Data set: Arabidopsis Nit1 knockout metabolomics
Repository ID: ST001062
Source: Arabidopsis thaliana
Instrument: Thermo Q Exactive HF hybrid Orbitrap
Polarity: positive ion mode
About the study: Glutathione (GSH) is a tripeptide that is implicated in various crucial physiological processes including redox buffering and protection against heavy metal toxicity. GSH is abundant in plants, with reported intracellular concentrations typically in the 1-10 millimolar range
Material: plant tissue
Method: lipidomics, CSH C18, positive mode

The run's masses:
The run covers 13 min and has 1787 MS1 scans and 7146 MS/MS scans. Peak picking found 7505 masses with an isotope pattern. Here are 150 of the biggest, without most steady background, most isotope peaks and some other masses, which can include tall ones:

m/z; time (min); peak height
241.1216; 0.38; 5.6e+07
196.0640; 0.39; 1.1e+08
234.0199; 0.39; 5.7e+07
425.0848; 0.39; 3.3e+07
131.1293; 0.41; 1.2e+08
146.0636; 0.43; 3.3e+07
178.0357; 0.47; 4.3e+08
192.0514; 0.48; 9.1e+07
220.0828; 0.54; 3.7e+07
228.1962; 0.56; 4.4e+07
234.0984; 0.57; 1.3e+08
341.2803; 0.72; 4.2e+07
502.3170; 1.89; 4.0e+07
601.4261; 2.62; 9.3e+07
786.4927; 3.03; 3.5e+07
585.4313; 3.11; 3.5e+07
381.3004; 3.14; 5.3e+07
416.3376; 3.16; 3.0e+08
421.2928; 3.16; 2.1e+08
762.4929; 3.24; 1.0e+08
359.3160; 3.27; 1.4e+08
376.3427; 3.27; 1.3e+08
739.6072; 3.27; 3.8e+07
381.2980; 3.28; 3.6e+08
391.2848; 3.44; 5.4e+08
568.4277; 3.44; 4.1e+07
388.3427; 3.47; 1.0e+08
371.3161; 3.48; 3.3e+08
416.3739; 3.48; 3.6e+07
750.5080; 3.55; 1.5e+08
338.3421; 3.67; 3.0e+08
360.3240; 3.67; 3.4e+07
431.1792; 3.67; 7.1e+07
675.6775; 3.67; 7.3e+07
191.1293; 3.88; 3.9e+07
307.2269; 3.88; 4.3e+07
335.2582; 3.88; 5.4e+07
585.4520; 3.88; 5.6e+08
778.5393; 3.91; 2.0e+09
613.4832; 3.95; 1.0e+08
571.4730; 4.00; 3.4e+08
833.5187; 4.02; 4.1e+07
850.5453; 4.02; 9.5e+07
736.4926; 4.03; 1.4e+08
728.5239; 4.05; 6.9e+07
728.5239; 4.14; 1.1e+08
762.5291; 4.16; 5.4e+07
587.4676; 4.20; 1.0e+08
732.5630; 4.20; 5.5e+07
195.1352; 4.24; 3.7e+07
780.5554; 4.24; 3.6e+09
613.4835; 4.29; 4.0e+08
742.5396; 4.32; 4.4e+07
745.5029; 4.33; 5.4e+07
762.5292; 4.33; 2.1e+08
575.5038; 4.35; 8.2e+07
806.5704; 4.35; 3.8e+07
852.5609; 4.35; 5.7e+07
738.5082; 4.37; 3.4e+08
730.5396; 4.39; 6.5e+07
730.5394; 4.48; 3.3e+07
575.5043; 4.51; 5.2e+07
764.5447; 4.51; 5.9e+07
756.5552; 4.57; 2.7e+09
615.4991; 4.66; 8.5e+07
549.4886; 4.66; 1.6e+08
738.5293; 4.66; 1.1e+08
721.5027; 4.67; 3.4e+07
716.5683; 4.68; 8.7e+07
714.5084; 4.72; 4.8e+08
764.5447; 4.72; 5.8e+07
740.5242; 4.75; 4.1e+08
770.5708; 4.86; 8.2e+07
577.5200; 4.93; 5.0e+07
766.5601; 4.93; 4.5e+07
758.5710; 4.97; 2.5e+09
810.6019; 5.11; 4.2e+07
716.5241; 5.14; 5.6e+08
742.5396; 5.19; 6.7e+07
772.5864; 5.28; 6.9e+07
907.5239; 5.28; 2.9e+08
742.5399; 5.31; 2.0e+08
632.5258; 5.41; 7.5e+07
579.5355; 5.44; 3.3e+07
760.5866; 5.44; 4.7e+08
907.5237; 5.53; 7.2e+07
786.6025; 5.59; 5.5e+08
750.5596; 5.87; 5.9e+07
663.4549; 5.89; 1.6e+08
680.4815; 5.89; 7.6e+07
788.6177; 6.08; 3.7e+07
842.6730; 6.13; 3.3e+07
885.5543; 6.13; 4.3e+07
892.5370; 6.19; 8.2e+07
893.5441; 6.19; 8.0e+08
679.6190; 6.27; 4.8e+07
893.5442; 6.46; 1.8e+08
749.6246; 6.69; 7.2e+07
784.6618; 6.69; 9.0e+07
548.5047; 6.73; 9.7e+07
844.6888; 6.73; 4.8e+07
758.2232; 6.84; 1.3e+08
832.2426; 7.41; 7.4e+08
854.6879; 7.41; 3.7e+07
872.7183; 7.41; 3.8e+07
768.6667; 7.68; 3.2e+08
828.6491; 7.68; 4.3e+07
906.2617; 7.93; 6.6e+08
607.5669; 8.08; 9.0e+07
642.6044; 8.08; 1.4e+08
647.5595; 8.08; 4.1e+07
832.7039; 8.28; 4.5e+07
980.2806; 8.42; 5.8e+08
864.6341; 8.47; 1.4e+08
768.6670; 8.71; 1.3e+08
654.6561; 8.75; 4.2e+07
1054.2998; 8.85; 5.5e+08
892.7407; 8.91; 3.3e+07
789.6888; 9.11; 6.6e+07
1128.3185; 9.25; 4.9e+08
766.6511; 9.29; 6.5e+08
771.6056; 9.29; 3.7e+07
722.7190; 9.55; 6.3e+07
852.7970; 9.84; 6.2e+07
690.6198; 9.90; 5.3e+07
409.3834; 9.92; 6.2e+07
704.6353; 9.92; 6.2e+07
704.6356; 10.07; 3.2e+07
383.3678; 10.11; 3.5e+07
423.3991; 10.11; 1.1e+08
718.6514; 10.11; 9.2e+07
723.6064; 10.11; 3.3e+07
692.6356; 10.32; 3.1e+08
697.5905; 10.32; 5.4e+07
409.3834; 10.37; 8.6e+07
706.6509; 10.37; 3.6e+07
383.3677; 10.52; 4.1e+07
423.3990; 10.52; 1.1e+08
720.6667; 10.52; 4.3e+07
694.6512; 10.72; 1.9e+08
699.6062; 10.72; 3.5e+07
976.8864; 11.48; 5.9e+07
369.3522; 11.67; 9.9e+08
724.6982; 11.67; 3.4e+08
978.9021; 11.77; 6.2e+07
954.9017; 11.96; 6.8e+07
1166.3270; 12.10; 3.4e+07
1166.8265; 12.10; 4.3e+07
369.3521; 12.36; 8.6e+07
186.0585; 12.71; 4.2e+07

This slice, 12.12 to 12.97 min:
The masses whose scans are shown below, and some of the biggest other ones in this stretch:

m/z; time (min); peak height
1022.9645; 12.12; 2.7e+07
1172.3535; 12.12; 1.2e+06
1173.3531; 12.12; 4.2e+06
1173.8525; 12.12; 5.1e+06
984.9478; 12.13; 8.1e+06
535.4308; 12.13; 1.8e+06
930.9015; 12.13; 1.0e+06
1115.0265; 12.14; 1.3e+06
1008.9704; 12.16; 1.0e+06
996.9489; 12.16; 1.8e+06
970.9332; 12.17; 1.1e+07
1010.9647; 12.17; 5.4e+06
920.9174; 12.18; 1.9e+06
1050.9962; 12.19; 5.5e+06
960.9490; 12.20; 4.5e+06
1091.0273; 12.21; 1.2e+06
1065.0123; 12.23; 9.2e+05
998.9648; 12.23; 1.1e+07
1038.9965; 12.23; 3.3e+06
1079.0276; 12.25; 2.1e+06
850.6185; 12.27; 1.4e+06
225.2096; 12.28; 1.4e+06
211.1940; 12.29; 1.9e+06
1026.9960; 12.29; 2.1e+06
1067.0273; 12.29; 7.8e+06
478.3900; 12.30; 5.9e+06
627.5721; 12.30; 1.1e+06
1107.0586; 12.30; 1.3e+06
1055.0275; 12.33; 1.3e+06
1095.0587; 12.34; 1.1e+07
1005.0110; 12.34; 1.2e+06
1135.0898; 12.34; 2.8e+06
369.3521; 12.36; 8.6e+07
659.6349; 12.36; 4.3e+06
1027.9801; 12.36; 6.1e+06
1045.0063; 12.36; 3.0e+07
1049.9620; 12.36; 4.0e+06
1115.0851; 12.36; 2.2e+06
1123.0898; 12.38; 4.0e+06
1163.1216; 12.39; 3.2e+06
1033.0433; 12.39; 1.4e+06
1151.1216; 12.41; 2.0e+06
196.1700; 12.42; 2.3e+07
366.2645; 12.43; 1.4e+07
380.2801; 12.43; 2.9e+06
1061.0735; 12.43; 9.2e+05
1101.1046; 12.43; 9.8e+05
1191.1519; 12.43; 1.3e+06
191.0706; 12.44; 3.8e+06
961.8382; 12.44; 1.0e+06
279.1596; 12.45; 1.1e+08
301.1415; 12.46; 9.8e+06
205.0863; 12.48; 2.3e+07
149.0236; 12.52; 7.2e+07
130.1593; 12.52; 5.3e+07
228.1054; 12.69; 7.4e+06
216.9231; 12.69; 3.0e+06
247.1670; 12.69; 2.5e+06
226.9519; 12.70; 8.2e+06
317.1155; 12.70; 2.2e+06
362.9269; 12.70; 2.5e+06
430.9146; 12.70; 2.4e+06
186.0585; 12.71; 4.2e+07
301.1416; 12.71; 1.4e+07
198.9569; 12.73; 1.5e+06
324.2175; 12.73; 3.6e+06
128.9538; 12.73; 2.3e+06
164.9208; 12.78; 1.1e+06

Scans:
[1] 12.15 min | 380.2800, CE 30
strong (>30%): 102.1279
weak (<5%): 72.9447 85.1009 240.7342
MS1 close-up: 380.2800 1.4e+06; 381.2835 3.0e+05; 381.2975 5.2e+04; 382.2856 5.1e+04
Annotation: Tentative composition C22H38NO4+.
Assigned peaks:
102.1279 C6H16N+

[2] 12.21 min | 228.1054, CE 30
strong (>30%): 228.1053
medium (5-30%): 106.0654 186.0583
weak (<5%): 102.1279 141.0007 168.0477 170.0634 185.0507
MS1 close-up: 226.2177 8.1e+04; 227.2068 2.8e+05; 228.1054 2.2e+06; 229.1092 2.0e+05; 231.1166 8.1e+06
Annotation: Best formula C11H17NO2S as [M+H]+; not identified further.
Assigned peaks:
106.0654 C7H8N+
141.0007 C6H5O2S+ (loss of C5H13N)
168.0477 C8H10NOS+ (loss of C3H8O)
170.0634 C8H12NOS+ (loss of C3H6O)
185.0507 C8H11NO2S+•
186.0583 C8H12NO2S+ (loss of C3H6)
228.1053 precursor

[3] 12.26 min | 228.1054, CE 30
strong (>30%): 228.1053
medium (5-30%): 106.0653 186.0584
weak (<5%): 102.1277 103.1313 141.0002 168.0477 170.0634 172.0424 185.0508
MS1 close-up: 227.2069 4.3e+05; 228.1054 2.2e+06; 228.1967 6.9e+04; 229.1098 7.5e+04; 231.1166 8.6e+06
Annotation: Ion C11H18NO2S+; neutral C11H17NO2S, RDBE 4; structure open.
Assigned peaks:
106.0653 C7H8N+
141.0002 C6H5O2S+ (loss of C5H13N)
168.0477 C8H10NOS+ (loss of C3H8O)
170.0634 C8H12NOS+ (loss of C3H6O)
172.0424 C7H10NO2S+ (loss of C4H8)
185.0508 C8H11NO2S+•
186.0584 C8H12NO2S+ (loss of C3H6)
228.1053 precursor

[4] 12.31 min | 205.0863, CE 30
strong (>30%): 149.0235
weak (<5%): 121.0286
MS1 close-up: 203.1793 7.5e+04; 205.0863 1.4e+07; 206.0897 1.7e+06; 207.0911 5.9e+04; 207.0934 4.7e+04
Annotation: The ion is C12H13O3+.
Assigned peaks:
149.0235 C8H5O3+ (loss of C4H8)

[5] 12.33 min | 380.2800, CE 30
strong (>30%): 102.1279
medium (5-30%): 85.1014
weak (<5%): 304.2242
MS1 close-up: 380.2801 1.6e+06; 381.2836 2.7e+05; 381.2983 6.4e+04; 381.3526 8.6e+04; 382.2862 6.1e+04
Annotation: Tentative composition C22H38NO4+.
Assigned peaks:
85.1014 C6H13+
102.1279 C6H16N+

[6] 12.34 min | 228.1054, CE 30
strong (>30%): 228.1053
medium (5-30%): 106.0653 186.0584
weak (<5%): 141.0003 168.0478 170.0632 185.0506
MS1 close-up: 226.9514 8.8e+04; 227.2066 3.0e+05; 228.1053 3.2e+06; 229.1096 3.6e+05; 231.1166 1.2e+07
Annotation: C11H18NO2S+ fits the precursor's mass; [M+H]+ of C11H17NO2S. Structure not assigned.
Assigned peaks:
106.0653 C7H8N+
168.0478 C8H10NOS+ (loss of C3H8O)
170.0632 C8H12NOS+ (loss of C3H6O)
185.0506 C8H11NO2S+•
186.0584 C8H12NO2S+ (loss of C3H6)
228.1053 precursor

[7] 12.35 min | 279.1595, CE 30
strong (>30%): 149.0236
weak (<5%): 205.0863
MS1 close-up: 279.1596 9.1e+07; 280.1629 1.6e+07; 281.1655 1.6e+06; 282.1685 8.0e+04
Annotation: [M+H]+ of C16H22O4; a weak lead is Dibutyl phthalate, CCCCOC(=O)c1ccccc1C(=O)OCCCC or something close to it. Likely class: Benzene and substituted derivatives.
Possible structures for C16H22O4 [M+H]+ (probability):
Dibutyl phthalate, CCCCOC(=O)c1ccccc1C(=O)OCCCC: 0.47
Diisobutyl phthalate, CC(C)COC(=O)c1ccccc1C(=O)OCC(C)C: 0.05
Octyl hydrogen phthalate, CCCCCCCCOC(=O)c1ccccc1C(=O)O: 0.04
not listed: 0.44
Assigned peaks:
149.0236 C8H5O3+

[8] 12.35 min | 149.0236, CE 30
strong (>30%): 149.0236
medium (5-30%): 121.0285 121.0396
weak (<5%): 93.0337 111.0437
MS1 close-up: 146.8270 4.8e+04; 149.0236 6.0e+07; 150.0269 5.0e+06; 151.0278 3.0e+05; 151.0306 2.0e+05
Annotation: The ion is C8H5O3+.
Assigned peaks:
93.0337 C6H5O+ (loss of C2O2)
121.0285 C7H5O2+ (loss of CO)
149.0236 precursor

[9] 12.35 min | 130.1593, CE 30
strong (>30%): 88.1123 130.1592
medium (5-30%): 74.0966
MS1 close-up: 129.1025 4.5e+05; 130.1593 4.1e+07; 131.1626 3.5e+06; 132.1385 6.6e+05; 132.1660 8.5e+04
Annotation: The ion is C8H20N+. Likely class: Organonitrogen compounds.
Assigned peaks:
74.0966 C4H12N+ (loss of C4H8)
88.1123 C5H14N+ (loss of C3H6)
130.1592 precursor

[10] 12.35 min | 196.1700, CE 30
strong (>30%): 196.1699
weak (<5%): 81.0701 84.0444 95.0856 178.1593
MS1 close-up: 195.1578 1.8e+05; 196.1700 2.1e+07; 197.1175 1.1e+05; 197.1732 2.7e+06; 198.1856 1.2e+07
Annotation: The ion is C12H22NO+.
Assigned peaks:
81.0701 C6H9+
84.0444 C4H6NO+
95.0856 C7H11+
178.1593 C12H20N+ (loss of H2O)
196.1699 precursor

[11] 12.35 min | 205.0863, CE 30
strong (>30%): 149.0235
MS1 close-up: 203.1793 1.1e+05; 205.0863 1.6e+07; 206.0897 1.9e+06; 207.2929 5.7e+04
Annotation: The ion is C12H13O3+.
Assigned peaks:
149.0235 C8H5O3+ (loss of C4H8)

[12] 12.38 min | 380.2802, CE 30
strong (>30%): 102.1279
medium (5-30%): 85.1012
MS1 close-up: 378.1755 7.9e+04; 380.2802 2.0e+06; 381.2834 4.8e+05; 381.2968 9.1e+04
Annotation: Tentative composition C22H38NO4+.
Assigned peaks:
85.1012 C6H13+
102.1279 C6H16N+

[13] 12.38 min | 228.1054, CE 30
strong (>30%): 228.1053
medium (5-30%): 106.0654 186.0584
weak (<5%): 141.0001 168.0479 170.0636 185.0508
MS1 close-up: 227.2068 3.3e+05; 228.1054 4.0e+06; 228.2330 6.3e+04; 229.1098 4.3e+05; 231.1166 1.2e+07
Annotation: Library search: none. Ranked ion formulas (unconfirmed): C11H18NO2S+, score 0.88. Top candidate: [M+H]+ of C11H17NO2S. If C11H18NO2S+: fragment formulas: 186.0584 C8H12NO2S+, 170.0636 C8H12NOS+, 168.0479 C8H10NOS+, 106.0654 C7H8N+. Precursor loses C3H6 to 186.0584.

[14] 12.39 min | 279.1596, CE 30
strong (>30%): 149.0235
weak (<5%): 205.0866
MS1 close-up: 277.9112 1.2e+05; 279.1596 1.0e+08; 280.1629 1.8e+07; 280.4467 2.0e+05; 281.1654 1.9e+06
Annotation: [M+H]+ of C16H22O4; a weak lead is Dibutyl phthalate, CCCCOC(=O)c1ccccc1C(=O)OCCCC or something close to it. Likely class: Benzene and substituted derivatives.
Possible structures for C16H22O4 [M+H]+ (probability):
Dibutyl phthalate, CCCCOC(=O)c1ccccc1C(=O)OCCCC: 0.47
Diisobutyl phthalate, CC(C)COC(=O)c1ccccc1C(=O)OCC(C)C: 0.06
Octyl hydrogen phthalate, CCCCCCCCOC(=O)c1ccccc1C(=O)O: 0.05
Butyl isobutyl phthalate, CCCCOC(=O)c1ccccc1C(=O)OCC(C)C: 0.03
not listed: 0.39
Assigned peaks:
149.0235 C8H5O3+

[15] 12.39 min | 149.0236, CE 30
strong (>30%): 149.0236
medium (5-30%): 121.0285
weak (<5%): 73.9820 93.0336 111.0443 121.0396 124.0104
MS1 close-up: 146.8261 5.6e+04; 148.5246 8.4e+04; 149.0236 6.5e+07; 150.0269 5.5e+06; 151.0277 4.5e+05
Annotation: The ion is C8H5O3+.
Assigned peaks:
93.0336 C6H5O+ (loss of C2O2)
121.0285 C7H5O2+ (loss of CO)
149.0236 precursor

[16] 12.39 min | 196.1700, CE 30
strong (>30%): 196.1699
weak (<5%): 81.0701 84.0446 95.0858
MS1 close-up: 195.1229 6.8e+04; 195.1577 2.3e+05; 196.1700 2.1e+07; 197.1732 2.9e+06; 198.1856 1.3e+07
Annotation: The ion is C12H22NO+.
Assigned peaks:
81.0701 C6H9+
84.0446 C4H6NO+
95.0858 C7H11+
196.1699 precursor

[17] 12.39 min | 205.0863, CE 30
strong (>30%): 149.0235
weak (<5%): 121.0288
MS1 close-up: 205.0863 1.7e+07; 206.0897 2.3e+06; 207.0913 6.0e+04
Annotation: The ion is C12H13O3+.
Assigned peaks:
149.0235 C8H5O3+ (loss of C4H8)

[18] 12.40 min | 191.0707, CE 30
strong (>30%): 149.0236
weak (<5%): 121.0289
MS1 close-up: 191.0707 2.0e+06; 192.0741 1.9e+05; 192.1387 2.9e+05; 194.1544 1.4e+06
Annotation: The ion is C11H11O3+.
Possible structures for C11H12O4 [M+H-H2O]+ (probability):
2-propoxycarbonylbenzoic acid, CCCOC(=O)c1ccccc1C(=O)O: 0.30
not listed: 0.70
Assigned peaks:
149.0236 C8H5O3+ (loss of C3H6)

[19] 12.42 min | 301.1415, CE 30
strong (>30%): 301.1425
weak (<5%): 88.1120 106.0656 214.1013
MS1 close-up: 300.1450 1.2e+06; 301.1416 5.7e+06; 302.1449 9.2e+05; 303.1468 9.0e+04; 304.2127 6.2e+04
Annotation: The ion is C16H22NaO4+. This ion alone may not settle the call.

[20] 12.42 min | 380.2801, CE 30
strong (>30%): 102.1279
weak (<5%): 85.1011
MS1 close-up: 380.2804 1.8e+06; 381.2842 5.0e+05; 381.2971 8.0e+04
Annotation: Tentative composition C22H38NO4+.
Assigned peaks:
102.1279 C6H16N+

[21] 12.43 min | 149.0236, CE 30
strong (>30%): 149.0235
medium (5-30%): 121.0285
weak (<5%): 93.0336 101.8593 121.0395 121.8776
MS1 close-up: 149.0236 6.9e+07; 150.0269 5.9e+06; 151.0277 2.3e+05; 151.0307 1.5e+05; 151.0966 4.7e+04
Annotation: The ion is C8H5O3+.
Assigned peaks:
93.0336 C6H5O+ (loss of C2O2)
121.0285 C7H5O2+ (loss of CO)
149.0235 precursor

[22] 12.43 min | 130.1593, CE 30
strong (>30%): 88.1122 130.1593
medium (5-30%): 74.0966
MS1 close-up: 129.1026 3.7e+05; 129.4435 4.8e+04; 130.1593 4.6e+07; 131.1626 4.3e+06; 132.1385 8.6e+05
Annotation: The ion is C8H20N+. Likely class: Organonitrogen compounds.
Assigned peaks:
74.0966 C4H12N+ (loss of C4H8)
88.1122 C5H14N+ (loss of C3H6)
130.1593 precursor

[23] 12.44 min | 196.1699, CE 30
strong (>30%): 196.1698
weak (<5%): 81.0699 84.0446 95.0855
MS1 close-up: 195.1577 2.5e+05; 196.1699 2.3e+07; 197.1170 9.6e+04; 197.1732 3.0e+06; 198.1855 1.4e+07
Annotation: The ion is C12H22NO+.
Assigned peaks:
81.0699 C6H9+
84.0446 C4H6NO+
95.0855 C7H11+
196.1698 precursor

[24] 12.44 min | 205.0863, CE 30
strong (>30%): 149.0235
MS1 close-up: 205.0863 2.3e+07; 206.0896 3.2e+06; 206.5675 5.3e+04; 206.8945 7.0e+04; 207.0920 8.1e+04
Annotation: The ion is C12H13O3+.
Assigned peaks:
149.0235 C8H5O3+ (loss of C4H8)

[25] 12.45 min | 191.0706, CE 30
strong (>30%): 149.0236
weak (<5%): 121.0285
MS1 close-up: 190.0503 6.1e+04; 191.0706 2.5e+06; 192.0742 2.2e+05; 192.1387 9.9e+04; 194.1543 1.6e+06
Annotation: The ion is C11H11O3+.
Possible structures for C11H12O4 [M+H-H2O]+ (probability):
2-propoxycarbonylbenzoic acid, CCCOC(=O)c1ccccc1C(=O)O: 0.40
not listed: 0.60
Assigned peaks:
149.0236 C8H5O3+ (loss of C3H6)

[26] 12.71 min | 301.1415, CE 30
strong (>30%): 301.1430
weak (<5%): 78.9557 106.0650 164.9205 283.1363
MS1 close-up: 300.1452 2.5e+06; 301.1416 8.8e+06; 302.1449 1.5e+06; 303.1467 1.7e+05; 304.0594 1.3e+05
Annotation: Tentative composition C16H22NaO4+. A better scan would help confirm this.

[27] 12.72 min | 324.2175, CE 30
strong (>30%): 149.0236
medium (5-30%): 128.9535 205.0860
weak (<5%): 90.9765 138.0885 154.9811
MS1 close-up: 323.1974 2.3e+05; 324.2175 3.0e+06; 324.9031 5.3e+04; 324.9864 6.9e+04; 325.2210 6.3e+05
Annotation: Likely Dipentyl phthalate, CCCCCOC(=O)c1ccccc1C(=O)OCCCCC or a close isomer (C18H26O4, [M+NH4]+). Likely class: Benzene and substituted derivatives.
Assigned peaks:
149.0236 C8H5O3+

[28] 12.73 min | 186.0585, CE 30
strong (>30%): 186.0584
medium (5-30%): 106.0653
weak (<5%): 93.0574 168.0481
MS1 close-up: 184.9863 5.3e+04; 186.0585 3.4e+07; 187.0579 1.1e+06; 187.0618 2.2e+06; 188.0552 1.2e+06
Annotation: Tentative composition C8H12NO2S+. This spectrum alone may not be enough to confirm it.
Assigned peaks:
93.0574 C6H7N+•
106.0653 C7H8N+ (loss of CH4O2S)
168.0481 C8H10NOS+ (loss of H2O)
186.0584 precursor

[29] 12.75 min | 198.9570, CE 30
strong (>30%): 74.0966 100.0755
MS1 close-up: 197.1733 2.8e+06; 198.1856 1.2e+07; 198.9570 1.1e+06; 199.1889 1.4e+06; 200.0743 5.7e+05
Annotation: Reads as salt cluster ion (C2HO3F3Na3+). A better scan would help confirm this. The spectrum may be mixed.

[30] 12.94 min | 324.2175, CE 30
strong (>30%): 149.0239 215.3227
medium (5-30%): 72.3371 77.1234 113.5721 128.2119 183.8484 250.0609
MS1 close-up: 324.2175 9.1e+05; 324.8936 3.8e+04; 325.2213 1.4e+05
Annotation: The ion is C18H30NO4+. Likely class: Benzene and substituted derivatives.
Assigned peaks:
149.0239 C8H5O3+

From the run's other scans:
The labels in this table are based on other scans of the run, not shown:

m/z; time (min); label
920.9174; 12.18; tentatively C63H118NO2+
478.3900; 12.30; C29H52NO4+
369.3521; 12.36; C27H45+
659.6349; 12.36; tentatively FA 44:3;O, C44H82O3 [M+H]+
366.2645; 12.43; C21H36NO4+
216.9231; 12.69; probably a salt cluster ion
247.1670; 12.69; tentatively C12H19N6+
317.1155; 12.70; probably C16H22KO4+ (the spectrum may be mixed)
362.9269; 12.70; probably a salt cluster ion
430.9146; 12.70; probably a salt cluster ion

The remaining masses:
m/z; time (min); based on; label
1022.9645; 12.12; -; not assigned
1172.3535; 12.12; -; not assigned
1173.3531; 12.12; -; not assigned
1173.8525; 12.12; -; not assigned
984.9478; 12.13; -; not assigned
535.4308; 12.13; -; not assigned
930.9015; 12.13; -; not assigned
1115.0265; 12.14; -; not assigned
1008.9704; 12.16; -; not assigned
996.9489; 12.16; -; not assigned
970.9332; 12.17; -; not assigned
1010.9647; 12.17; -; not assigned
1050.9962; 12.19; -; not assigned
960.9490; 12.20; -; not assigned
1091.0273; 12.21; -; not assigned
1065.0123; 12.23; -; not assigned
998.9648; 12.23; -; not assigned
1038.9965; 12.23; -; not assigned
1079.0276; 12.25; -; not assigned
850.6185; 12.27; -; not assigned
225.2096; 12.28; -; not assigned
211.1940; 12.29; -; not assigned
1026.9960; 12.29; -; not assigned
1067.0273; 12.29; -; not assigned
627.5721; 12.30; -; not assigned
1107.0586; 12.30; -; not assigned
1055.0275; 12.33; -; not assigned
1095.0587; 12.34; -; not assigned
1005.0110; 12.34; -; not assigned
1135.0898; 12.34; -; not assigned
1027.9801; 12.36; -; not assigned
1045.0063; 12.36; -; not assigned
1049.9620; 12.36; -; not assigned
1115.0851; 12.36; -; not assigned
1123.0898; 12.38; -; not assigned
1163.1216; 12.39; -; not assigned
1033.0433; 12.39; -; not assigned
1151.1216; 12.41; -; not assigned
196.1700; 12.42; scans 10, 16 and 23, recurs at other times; C12H22NO+ (perhaps background, or a peak's tail)
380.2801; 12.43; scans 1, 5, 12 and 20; tentatively C22H38NO4+
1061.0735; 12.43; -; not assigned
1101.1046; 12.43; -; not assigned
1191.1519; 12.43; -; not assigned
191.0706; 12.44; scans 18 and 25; C11H11O3+
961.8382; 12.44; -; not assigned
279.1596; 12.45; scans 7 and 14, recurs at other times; tentatively Dibutyl phthalate or an isomer, C16H22O4 [M+H]+, usually a lab contaminant (perhaps background, or a peak's tail)
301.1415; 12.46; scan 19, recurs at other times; probably C16H22NaO4+ (perhaps background, or a peak's tail)
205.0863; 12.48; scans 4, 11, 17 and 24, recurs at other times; C12H13O3+ (perhaps background, or a peak's tail)
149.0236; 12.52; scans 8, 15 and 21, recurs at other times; C8H5O3+ (perhaps background, or a peak's tail)
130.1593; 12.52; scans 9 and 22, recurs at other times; C8H20N+ (perhaps background, or a peak's tail)
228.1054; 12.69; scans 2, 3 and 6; probably C11H17NO2S [M+H]+
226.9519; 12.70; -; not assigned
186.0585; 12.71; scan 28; tentatively C8H12NO2S+
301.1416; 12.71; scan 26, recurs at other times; tentatively C16H22NaO4+ (perhaps background, or a peak's tail)
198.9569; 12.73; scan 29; probably a salt cluster ion
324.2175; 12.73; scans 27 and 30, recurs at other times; likely Dipentyl phthalate or an isomer, C18H26O4 [M+NH4]+, usually a lab contaminant (perhaps background, or a peak's tail)
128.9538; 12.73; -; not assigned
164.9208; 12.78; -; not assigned